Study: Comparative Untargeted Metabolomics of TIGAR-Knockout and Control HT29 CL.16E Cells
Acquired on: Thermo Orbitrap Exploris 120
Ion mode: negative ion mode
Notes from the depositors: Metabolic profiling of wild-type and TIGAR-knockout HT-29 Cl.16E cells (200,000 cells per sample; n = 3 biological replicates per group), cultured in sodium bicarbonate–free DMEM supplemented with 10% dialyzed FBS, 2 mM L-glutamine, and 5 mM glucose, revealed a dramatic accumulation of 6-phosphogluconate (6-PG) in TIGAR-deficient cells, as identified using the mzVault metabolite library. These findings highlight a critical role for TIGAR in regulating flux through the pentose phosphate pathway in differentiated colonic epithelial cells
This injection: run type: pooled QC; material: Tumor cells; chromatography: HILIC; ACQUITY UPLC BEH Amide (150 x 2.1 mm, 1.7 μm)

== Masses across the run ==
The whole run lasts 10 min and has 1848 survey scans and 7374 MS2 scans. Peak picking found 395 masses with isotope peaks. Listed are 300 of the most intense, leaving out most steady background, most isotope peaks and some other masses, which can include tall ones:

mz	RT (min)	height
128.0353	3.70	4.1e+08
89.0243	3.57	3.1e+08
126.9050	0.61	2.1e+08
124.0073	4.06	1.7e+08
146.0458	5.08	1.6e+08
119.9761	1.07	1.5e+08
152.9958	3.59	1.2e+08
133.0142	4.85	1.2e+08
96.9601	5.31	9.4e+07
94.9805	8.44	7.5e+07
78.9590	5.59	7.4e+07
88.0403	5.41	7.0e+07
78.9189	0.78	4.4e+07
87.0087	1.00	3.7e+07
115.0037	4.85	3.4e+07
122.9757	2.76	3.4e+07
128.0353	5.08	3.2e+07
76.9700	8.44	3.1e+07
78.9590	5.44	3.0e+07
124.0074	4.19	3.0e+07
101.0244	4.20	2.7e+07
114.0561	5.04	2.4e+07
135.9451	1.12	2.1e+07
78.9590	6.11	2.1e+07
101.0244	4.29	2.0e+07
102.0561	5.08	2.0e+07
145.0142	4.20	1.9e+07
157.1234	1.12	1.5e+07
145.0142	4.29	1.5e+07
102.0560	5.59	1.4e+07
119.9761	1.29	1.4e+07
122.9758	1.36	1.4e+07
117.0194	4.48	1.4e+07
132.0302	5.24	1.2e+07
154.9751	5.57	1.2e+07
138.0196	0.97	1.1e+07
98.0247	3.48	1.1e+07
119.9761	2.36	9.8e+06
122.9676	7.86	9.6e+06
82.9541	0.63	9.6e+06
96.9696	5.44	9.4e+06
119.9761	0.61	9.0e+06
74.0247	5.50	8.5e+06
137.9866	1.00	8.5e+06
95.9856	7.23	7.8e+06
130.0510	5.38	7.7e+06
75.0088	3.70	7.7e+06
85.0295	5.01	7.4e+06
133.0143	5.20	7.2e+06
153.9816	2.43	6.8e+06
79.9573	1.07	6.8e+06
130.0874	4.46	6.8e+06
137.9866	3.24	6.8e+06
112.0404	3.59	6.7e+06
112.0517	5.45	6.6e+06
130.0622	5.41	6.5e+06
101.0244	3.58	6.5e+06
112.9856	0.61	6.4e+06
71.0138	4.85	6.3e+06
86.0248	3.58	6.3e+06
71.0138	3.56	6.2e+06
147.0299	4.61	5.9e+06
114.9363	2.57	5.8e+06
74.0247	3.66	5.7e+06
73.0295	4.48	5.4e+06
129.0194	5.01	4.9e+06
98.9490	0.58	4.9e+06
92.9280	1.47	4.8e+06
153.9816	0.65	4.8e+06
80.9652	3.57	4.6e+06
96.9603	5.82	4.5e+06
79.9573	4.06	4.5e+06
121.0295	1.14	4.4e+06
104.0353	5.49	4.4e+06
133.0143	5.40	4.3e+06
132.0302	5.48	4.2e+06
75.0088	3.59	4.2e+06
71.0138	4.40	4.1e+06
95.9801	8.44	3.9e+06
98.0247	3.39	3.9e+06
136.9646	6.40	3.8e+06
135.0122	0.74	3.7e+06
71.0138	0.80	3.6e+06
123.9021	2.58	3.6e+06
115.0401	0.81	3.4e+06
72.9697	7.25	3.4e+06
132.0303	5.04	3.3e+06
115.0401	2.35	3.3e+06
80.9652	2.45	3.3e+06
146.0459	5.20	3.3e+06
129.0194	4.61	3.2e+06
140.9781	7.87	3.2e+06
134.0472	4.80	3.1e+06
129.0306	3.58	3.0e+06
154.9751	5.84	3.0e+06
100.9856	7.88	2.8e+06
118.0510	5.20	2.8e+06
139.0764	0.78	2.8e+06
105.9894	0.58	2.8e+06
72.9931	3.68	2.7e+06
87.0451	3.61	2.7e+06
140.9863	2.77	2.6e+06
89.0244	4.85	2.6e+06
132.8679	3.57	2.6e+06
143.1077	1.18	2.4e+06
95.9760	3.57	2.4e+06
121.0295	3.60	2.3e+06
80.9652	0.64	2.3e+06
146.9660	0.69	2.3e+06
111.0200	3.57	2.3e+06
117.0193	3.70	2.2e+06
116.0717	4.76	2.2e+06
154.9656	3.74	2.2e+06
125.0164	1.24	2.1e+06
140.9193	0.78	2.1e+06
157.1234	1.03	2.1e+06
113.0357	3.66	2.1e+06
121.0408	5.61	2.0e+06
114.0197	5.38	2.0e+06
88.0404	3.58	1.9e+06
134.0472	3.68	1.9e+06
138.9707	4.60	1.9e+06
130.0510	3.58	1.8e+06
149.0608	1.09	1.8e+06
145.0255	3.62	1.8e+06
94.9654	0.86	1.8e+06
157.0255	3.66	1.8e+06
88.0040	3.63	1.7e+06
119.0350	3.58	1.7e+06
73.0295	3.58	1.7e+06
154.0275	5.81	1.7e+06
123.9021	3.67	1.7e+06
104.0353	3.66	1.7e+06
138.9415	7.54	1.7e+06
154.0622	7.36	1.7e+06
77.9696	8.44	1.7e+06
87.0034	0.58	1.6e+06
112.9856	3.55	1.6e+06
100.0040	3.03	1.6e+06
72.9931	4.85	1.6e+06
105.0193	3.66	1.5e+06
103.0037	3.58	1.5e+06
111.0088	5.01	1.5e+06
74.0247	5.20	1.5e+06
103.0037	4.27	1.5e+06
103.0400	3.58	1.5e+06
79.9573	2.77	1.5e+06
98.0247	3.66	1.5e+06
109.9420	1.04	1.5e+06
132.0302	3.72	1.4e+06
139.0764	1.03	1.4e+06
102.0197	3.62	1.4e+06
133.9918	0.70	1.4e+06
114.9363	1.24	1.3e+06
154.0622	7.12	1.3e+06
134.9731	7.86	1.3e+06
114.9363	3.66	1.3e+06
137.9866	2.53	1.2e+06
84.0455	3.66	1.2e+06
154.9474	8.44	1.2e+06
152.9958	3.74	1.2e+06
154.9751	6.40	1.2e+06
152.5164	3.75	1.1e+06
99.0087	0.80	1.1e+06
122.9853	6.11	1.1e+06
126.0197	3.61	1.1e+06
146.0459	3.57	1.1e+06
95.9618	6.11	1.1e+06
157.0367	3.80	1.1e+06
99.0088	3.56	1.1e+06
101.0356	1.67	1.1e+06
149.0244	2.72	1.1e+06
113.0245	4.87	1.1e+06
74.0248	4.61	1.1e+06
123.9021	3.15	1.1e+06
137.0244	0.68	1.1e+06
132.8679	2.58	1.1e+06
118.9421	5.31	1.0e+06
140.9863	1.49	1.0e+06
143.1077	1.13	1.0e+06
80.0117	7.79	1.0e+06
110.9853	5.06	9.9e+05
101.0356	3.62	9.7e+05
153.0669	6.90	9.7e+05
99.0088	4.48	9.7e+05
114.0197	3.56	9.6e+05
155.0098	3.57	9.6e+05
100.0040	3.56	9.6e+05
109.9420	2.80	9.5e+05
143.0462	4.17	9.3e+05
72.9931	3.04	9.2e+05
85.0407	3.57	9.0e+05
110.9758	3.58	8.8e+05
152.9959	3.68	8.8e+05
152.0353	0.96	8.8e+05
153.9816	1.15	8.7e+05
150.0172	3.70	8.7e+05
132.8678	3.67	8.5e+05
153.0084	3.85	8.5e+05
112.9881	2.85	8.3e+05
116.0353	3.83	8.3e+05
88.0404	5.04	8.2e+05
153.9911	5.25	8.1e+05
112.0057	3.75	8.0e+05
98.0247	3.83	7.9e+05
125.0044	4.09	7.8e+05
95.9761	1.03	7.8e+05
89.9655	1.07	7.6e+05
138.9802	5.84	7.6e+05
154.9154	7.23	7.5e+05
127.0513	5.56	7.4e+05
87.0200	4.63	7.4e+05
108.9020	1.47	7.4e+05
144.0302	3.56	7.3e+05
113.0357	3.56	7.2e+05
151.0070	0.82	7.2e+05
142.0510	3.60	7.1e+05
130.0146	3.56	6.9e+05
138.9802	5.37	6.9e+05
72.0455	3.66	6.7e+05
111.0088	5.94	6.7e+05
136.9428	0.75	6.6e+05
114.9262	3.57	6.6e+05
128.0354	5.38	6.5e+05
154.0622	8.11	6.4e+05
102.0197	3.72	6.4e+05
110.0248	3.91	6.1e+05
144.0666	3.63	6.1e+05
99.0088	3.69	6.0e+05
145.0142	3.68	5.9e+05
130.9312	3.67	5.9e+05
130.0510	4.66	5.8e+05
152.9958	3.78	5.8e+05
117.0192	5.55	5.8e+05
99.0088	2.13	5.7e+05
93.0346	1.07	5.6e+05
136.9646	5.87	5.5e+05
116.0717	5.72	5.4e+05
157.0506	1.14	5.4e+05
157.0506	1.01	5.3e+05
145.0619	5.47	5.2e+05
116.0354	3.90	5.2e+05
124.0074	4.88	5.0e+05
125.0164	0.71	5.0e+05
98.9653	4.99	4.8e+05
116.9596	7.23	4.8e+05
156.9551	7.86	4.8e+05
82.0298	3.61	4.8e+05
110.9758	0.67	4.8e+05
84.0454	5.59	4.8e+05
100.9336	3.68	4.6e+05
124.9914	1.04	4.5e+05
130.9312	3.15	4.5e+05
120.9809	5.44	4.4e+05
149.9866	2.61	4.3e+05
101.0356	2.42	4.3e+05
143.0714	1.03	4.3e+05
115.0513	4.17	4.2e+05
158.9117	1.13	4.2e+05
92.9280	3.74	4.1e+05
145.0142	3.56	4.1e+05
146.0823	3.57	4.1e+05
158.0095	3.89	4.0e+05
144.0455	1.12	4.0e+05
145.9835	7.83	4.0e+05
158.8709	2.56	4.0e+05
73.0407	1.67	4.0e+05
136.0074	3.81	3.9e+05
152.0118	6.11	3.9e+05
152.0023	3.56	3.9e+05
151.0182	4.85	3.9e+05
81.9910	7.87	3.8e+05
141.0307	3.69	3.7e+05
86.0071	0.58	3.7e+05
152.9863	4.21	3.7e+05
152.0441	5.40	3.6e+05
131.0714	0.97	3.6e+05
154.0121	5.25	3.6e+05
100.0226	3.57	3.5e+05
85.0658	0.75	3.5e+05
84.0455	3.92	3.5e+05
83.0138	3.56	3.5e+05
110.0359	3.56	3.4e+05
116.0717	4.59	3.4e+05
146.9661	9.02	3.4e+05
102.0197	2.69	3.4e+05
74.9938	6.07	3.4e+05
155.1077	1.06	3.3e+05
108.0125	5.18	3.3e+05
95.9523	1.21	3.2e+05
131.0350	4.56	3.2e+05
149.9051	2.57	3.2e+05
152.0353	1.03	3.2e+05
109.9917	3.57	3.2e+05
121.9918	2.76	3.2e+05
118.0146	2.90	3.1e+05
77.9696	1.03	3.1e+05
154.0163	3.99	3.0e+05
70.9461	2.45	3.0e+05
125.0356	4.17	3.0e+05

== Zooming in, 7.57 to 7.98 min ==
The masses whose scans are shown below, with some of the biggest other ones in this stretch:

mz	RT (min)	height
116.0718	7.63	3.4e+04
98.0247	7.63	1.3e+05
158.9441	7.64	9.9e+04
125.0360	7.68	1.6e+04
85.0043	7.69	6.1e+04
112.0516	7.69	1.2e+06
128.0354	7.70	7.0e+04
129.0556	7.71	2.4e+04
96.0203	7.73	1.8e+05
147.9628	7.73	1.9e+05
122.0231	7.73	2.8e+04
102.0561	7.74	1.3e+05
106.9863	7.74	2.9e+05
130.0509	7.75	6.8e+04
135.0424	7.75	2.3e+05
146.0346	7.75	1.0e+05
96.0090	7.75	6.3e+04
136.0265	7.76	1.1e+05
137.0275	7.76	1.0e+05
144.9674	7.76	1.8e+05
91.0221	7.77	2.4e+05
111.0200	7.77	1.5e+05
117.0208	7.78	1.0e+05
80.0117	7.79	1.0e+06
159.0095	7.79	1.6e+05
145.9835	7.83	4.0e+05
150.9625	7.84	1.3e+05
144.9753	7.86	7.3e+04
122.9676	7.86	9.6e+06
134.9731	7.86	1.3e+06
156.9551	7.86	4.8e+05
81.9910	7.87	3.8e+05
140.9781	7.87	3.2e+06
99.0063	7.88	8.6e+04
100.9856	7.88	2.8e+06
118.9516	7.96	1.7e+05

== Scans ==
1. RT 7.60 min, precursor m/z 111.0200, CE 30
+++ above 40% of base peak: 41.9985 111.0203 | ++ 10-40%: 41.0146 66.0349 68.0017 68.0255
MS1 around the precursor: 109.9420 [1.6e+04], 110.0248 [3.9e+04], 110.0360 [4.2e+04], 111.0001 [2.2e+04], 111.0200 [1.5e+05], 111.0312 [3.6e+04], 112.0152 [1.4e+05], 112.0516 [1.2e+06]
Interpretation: C4H3N2O2-; most likely C4H4N2O2 as [M-H]-. No structure assigned. (p = 0.99).
Chance of each structure for C4H4N2O2 [M-H]-: Uracil, O=c1cc[nH]c(=O)[nH]1 23% | 5-methylimidazole-2,4-dione, CC1=NC(=O)NC1=O 8% | not listed 69%
Peak assignments: 41.9985 CNO- | 68.0017 C2N2O-• | 111.0203 C4H3N2O2- (precursor)

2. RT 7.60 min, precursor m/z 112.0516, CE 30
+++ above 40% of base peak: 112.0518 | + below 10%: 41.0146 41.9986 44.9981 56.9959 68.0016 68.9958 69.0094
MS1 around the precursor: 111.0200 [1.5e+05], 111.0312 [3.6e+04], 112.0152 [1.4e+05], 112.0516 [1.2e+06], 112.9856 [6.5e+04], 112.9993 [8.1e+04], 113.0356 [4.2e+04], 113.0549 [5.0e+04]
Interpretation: C4H6N3O-; most likely C4H7N3O as [M-H]-. No structure assigned. (p = 0.98).
Chance of each structure for C4H7N3O [M-H]-: Creatinine, CN1CC(=O)NC1=N 10% | not listed 90%
Peak assignments: 41.9986 CNO- | 68.0016 C2N2O-• | 69.0094 C2HN2O- | 112.0518 C4H6N3O- (precursor)

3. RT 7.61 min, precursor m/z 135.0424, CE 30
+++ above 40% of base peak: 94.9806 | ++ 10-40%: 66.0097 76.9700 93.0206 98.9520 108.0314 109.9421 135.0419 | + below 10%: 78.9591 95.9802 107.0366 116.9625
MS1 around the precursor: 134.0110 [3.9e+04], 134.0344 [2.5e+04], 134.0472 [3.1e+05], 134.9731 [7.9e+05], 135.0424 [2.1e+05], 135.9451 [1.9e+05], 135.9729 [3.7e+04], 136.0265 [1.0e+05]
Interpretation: Ion formula probably C4H3N6-. The spectrum may be mixed.

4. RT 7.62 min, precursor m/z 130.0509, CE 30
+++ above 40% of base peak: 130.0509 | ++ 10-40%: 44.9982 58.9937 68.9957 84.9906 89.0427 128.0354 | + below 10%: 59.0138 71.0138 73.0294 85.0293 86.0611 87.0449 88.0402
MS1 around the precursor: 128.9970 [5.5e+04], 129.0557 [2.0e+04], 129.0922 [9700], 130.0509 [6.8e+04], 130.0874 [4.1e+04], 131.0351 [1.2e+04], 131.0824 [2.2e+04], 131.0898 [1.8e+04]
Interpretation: Ion formula C5H8NO3-; adduct and structure open.

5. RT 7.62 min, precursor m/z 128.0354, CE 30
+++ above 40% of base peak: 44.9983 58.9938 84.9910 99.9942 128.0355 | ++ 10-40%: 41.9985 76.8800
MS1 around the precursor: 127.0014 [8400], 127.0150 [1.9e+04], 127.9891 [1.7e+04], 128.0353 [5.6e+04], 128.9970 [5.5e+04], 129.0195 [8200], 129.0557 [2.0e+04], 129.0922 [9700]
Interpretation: Ion formula probably C5H6NO3-. Some main peaks are unassigned, so the spectrum may be mixed.

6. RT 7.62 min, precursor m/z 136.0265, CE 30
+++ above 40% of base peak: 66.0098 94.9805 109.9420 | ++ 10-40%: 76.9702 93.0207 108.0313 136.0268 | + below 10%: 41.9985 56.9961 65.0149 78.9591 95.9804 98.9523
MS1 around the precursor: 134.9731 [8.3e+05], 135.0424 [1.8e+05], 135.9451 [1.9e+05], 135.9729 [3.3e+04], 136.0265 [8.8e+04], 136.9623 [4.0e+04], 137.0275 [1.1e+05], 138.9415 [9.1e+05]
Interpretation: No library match. Formula: undetermined. Mass differences fit HNCO to 93.0207. The spectrum may be mixed.

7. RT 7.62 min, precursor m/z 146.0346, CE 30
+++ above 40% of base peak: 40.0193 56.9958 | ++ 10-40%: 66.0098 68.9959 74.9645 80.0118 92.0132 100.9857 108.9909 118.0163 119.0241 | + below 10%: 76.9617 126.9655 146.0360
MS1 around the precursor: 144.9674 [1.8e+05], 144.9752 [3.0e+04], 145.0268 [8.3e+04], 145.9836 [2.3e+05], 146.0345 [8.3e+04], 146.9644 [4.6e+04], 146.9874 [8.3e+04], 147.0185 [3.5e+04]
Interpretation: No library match. Formula: undetermined. Fragments with one fitting formula: 40.0193 C2H2N-. The spectrum may be mixed.

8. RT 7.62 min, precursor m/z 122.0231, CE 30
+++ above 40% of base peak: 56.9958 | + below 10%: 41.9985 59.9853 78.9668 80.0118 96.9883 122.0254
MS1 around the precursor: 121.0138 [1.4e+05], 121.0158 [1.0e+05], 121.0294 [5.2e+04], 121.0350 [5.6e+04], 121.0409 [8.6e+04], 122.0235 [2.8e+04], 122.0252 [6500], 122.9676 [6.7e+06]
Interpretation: Ion formula probably C6H4NO2-. Some main peaks are unassigned, so the spectrum may be mixed. The spectrum may be mixed.

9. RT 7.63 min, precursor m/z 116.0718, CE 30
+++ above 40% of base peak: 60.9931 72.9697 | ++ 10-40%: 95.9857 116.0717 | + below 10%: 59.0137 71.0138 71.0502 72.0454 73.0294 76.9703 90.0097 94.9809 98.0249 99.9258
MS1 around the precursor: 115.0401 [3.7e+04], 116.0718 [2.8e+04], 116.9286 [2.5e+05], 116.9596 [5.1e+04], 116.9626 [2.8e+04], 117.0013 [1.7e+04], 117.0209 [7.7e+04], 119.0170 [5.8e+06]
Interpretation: Ion formula probably C5H10NO2-. Some main peaks are unassigned, so the spectrum may be mixed. The spectrum may be mixed.

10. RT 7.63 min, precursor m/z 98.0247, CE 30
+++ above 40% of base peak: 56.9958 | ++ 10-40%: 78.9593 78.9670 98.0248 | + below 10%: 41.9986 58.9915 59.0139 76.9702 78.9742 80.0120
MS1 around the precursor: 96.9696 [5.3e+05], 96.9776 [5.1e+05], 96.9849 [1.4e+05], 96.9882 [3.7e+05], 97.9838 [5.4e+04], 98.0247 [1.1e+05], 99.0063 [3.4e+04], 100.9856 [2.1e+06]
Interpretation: C4H4NO2-; most likely C4H5NO2 as [M-H]-. No structure assigned. Some main peaks are unassigned, so the spectrum may be mixed.

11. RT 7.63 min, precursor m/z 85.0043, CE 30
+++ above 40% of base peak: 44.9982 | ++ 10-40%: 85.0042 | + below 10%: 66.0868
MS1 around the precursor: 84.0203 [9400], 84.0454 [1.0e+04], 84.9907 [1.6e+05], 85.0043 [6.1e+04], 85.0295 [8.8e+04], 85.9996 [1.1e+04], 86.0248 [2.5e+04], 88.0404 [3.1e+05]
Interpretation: Ion formula C2HN2O2-; adduct and structure open. This scan alone may not settle the call. (p = 0.91) The spectrum may be mixed.
Peak assignments: 44.9982 CHO2- | 85.0042 C2HN2O2- (precursor)

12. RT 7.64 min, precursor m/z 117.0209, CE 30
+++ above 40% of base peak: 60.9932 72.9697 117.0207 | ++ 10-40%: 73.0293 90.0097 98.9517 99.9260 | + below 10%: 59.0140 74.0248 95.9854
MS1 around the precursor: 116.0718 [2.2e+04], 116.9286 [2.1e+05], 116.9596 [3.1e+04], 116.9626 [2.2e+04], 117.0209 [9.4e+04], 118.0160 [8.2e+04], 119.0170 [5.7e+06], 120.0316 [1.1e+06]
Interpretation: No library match. Formula: undetermined. Fragments with one fitting formula: 73.0293 C3H5O2-, 59.0140 C2H3O2-. The spectrum may be mixed.

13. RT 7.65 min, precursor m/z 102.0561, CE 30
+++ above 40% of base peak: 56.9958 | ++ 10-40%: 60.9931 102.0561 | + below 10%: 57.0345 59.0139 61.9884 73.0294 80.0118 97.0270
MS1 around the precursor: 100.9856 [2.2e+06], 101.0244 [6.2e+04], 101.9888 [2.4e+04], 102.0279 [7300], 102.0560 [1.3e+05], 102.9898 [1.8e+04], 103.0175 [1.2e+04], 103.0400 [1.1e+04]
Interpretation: C4H8NO2-; most likely C4H9NO2 as [M-H]-. No structure assigned. Some main peaks are unassigned, so the spectrum may be mixed.

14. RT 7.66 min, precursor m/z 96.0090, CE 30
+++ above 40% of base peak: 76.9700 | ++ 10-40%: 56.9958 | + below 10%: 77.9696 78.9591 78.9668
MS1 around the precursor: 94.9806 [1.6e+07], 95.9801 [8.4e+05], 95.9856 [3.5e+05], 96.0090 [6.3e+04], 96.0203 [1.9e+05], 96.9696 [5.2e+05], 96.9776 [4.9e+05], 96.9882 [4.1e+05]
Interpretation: Ion formula probably C4H2NO2-. Some main peaks are unassigned, so the spectrum may be mixed. The spectrum may be mixed.

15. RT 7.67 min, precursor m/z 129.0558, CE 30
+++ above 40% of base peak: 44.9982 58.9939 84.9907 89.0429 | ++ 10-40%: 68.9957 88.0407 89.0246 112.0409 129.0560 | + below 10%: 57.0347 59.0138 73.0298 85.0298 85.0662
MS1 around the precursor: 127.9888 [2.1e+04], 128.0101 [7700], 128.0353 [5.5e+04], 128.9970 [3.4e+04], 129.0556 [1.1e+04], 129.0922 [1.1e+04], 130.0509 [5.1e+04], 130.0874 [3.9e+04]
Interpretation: Ion formula C6H9O3-; adduct and structure open. Some main peaks are unassigned, so the spectrum may be mixed. The spectrum may be mixed.

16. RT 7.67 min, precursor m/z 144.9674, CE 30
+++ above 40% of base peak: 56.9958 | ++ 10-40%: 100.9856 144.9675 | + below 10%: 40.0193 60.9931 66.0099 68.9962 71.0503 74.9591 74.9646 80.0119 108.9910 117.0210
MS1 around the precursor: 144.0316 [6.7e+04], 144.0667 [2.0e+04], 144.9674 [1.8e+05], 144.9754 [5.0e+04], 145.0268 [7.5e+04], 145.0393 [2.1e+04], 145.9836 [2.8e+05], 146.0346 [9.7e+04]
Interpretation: Ion formula probably C3HClF3O-. The call may need more than this one scan. (p = 0.71) The spectrum may be mixed.
Chance of each structure for C3H2ClF3O [M-H]-: 3-chloro-1,1,1-trifluoropropan-2-one, O=C(CCl)C(F)(F)F 44% | not listed 56%
Peak assignments: 56.9958 F3- | 74.9646 C2ClO- | 144.9675 C3HClF3O- (precursor)

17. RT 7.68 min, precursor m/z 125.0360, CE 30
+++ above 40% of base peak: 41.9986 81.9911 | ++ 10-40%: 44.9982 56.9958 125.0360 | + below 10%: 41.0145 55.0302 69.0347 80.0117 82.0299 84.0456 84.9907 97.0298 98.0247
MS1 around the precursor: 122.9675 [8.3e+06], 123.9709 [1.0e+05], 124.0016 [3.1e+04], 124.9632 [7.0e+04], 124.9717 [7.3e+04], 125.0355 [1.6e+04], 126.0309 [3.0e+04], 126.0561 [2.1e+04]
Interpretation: Ion formula probably C5H5N2O2-. The call may need more than this one scan. Some main peaks are unassigned, so the spectrum may be mixed. The spectrum may be mixed.

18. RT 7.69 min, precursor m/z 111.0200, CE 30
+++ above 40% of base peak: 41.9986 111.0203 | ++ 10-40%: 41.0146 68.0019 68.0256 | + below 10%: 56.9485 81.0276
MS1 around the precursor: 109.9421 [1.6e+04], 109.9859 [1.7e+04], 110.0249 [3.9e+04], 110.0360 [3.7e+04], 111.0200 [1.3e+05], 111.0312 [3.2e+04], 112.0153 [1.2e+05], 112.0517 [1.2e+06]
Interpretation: C4H3N2O2-; most likely C4H4N2O2 as [M-H]-. No structure assigned. (p = 0.95).
Chance of each structure for C4H4N2O2 [M-H]-: Uracil, O=c1cc[nH]c(=O)[nH]1 22% | 5-methylimidazole-2,4-dione, CC1=NC(=O)NC1=O 8% | not listed 70%
Peak assignments: 41.9986 CNO- | 68.0019 C2N2O-• | 111.0203 C4H3N2O2- (precursor)

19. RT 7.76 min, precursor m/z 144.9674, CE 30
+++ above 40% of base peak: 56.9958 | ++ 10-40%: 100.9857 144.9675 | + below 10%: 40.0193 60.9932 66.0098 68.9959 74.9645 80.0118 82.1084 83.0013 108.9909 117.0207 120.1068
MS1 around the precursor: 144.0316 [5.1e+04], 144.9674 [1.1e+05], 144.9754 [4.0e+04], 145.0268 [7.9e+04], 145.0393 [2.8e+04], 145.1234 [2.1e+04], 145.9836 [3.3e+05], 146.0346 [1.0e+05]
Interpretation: Ion formula probably C3HClF3O-. The call may need more than this one scan. (p = 0.71) The spectrum may be mixed.
Chance of each structure for C3H2ClF3O [M-H]-: 3-chloro-1,1,1-trifluoropropan-2-one, O=C(CCl)C(F)(F)F 44% | not listed 56%
Peak assignments: 56.9958 F3- | 74.9645 C2ClO- | 144.9675 C3HClF3O- (precursor)

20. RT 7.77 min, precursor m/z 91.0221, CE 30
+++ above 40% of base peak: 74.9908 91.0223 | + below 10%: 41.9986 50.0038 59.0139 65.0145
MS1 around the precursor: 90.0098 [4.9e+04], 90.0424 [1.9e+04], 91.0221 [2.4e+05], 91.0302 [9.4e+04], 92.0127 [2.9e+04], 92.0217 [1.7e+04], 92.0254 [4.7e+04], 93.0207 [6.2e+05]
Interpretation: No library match. Formula: undetermined.

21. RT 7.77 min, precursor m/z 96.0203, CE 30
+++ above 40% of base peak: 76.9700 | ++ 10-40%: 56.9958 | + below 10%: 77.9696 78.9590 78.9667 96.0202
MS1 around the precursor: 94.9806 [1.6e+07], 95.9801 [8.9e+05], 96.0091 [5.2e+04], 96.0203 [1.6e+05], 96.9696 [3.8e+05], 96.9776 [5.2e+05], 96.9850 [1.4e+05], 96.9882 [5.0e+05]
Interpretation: Reads as inorganic or metal-containing ion. This scan alone may not settle the call. (p = 0.78) The spectrum may be mixed.

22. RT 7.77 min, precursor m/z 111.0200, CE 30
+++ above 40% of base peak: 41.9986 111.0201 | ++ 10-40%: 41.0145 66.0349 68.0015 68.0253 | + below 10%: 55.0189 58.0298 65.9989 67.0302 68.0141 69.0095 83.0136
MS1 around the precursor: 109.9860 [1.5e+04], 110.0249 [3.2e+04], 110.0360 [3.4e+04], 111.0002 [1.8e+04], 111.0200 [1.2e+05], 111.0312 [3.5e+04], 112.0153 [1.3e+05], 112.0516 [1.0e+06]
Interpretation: C4H3N2O2-; most likely C4H4N2O2 as [M-H]-. No structure assigned. (p = 0.99).
Chance of each structure for C4H4N2O2 [M-H]-: Uracil, O=c1cc[nH]c(=O)[nH]1 23% | 5-methylimidazole-2,4-dione, CC1=NC(=O)NC1=O 8% | not listed 69%
Peak assignments: 41.9986 CNO- | 55.0189 C3H3O- | 67.0302 C3H3N2- | 68.0015 C2N2O-• | 68.0141 C3H2NO- | 69.0095 C2HN2O- | 111.0201 C4H3N2O2- (precursor)

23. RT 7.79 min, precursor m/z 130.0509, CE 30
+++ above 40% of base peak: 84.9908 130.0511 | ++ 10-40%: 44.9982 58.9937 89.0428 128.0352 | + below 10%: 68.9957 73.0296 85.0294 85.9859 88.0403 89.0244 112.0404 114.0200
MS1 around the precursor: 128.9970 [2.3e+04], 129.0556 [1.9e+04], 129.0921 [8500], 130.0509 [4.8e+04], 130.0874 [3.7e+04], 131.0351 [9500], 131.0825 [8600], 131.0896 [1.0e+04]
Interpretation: Ion formula C5H8NO3-; adduct and structure open.

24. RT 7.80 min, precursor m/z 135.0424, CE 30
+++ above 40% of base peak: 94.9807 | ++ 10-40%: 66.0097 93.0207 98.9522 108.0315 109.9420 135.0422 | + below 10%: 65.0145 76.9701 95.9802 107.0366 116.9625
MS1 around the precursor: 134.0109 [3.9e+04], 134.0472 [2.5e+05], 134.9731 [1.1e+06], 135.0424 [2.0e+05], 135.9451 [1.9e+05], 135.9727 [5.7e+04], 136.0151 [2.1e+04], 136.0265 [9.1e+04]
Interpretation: Ion formula probably C4H3N6-. The spectrum may be mixed.

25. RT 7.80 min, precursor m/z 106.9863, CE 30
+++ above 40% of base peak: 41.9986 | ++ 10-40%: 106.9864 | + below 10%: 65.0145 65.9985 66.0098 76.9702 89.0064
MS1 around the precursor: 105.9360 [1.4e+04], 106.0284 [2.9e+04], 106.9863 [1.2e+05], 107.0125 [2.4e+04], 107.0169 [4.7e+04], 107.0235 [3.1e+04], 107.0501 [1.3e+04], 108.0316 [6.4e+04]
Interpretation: Ion formula probably C2N2NaO2-. This ion alone may not settle the call. (p = 0.89) The spectrum may be mixed.
Peak assignments: 41.9986 CNO- | 106.9864 C2N2NaO2- (precursor)

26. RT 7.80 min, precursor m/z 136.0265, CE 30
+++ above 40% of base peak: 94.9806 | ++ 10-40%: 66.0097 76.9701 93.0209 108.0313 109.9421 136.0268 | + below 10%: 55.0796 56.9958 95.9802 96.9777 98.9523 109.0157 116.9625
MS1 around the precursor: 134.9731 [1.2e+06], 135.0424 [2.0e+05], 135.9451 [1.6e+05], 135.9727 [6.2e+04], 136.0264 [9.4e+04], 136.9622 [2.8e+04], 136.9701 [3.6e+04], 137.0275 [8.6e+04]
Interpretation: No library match. Formula: undetermined. The spectrum may be mixed.

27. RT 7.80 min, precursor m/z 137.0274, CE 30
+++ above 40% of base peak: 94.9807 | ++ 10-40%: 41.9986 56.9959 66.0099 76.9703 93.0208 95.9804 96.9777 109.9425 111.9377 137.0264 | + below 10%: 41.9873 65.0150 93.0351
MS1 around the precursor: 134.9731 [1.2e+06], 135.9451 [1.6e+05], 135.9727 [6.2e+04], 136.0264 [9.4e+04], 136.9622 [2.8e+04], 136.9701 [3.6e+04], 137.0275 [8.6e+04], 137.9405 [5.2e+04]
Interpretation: Reads as inorganic or metal-containing ion. (p = 0.80) The spectrum may be mixed.

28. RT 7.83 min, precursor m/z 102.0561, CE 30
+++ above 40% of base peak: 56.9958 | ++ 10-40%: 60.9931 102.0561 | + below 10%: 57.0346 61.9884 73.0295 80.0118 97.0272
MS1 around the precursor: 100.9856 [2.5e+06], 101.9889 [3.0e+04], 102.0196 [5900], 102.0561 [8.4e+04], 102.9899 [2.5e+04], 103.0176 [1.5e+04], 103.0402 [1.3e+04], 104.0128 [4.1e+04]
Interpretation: C4H8NO2-; most likely C4H9NO2 as [M-H]-. No structure assigned. Some main peaks are unassigned, so the spectrum may be mixed.

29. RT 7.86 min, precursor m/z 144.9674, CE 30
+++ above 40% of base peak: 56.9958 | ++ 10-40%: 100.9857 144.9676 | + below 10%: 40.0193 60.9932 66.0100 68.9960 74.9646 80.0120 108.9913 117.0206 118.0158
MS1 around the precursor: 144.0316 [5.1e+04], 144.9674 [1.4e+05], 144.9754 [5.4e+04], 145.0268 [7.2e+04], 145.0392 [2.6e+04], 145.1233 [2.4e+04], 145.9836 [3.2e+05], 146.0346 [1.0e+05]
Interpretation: Ion formula probably C3HClF3O-. The call may need more than this one scan. (p = 0.71) The spectrum may be mixed.
Chance of each structure for C3H2ClF3O [M-H]-: 3-chloro-1,1,1-trifluoropropan-2-one, O=C(CCl)C(F)(F)F 44% | not listed 56%
Peak assignments: 56.9958 F3- | 144.9676 C3HClF3O- (precursor)

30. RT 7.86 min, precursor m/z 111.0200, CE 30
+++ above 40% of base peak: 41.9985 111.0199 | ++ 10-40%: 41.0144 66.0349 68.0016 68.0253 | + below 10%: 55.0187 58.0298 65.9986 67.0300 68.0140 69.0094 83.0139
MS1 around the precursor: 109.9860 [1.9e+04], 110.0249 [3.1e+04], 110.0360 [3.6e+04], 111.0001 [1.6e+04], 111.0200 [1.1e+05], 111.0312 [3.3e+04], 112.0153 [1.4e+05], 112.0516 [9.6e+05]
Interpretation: C4H3N2O2-; most likely C4H4N2O2 as [M-H]-. No structure assigned. (p = 0.99).
Chance of each structure for C4H4N2O2 [M-H]-: Uracil, O=c1cc[nH]c(=O)[nH]1 23% | 5-methylimidazole-2,4-dione, CC1=NC(=O)NC1=O 8% | not listed 69%
Peak assignments: 41.9985 CNO- | 68.0016 C2N2O-• | 68.0140 C3H2NO- | 69.0094 C2HN2O- | 111.0199 C4H3N2O2- (precursor)

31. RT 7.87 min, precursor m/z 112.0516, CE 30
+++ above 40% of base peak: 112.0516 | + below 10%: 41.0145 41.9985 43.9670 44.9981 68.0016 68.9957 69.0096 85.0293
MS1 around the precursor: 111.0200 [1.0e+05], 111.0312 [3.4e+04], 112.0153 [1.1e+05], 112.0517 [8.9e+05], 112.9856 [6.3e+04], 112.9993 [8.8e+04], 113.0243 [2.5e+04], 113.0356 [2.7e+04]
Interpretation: C4H6N3O-; most likely C4H7N3O as [M-H]-. No structure assigned. (p = 0.90).
Chance of each structure for C4H7N3O [M-H]-: Creatinine, CN1CC(=O)NC1=N 19% | not listed 81%
Peak assignments: 41.9985 CNO- | 68.0016 C2N2O-• | 69.0096 C2HN2O- | 112.0516 C4H6N3O- (precursor)

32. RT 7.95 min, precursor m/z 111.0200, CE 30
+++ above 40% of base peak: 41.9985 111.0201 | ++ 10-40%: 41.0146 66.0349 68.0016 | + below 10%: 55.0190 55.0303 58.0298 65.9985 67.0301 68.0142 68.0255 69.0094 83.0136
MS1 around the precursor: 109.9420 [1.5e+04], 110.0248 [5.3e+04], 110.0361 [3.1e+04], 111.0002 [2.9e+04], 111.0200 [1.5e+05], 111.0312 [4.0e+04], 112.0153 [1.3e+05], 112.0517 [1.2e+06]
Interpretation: C4H3N2O2-; most likely C4H4N2O2 as [M-H]-. No structure assigned. (p = 0.99).
Chance of each structure for C4H4N2O2 [M-H]-: Uracil, O=c1cc[nH]c(=O)[nH]1 23% | 5-methylimidazole-2,4-dione, CC1=NC(=O)NC1=O 8% | not listed 69%
Peak assignments: 41.9985 CNO- | 55.0190 C3H3O- | 55.0303 C2H3N2- | 65.9985 C3NO- | 67.0301 C3H3N2- | 68.0016 C2N2O-• | 68.0142 C3H2NO- | 69.0094 C2HN2O- | 111.0201 C4H3N2O2- (precursor)

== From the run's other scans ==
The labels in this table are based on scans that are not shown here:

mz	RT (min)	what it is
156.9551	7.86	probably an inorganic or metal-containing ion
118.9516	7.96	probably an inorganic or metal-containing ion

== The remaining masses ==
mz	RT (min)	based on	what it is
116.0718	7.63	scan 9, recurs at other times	tentatively C5H10NO2- (the spectrum may be mixed) (perhaps background, or a peak's tail)
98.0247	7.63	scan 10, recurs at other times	probably C4H5NO2 [M-H]- (the spectrum may be mixed) (perhaps background, or a peak's tail)
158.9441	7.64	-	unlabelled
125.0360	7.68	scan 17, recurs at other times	tentatively C5H5N2O2- (the spectrum may be mixed) (perhaps background, or a peak's tail)
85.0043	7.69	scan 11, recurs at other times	probably C2HN2O2- (the spectrum may be mixed) (perhaps background, or a peak's tail)
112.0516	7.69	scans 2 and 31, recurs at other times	probably C4H7N3O [M-H]- (perhaps background, or a peak's tail)
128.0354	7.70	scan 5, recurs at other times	tentatively C5H6NO3- (the spectrum may be mixed) (perhaps background, or a peak's tail)
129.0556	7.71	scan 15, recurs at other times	probably C6H9O3- (the spectrum may be mixed) (perhaps background, or a peak's tail)
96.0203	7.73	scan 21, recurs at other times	probably an inorganic or metal-containing ion (perhaps background, or a peak's tail)
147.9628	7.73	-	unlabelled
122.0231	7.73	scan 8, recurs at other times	tentatively C6H4NO2- (the spectrum may be mixed) (perhaps background, or a peak's tail)
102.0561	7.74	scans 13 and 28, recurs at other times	probably C4H9NO2 [M-H]- (the spectrum may be mixed) (perhaps background, or a peak's tail)
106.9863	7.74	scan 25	tentatively C2N2NaO2- (the spectrum may be mixed)
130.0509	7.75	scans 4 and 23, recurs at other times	probably C5H8NO3- (perhaps background, or a peak's tail)
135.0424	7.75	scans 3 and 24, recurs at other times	tentatively C4H3N6- (the spectrum may be mixed) (perhaps background, or a peak's tail)
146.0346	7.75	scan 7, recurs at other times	unlabelled (perhaps background, or a peak's tail)
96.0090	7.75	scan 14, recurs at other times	tentatively C4H2NO2- (the spectrum may be mixed) (perhaps background, or a peak's tail)
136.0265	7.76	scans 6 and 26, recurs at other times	unlabelled (perhaps background, or a peak's tail)
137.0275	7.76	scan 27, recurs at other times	probably an inorganic or metal-containing ion (perhaps background, or a peak's tail)
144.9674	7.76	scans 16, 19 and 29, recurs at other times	tentatively C3HClF3O- (the spectrum may be mixed) (perhaps background, or a peak's tail)
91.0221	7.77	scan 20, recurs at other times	unlabelled (perhaps background, or a peak's tail)
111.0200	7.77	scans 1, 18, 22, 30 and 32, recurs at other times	probably C4H4N2O2 [M-H]- (perhaps background, or a peak's tail)
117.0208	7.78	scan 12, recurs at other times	unlabelled (perhaps background, or a peak's tail)
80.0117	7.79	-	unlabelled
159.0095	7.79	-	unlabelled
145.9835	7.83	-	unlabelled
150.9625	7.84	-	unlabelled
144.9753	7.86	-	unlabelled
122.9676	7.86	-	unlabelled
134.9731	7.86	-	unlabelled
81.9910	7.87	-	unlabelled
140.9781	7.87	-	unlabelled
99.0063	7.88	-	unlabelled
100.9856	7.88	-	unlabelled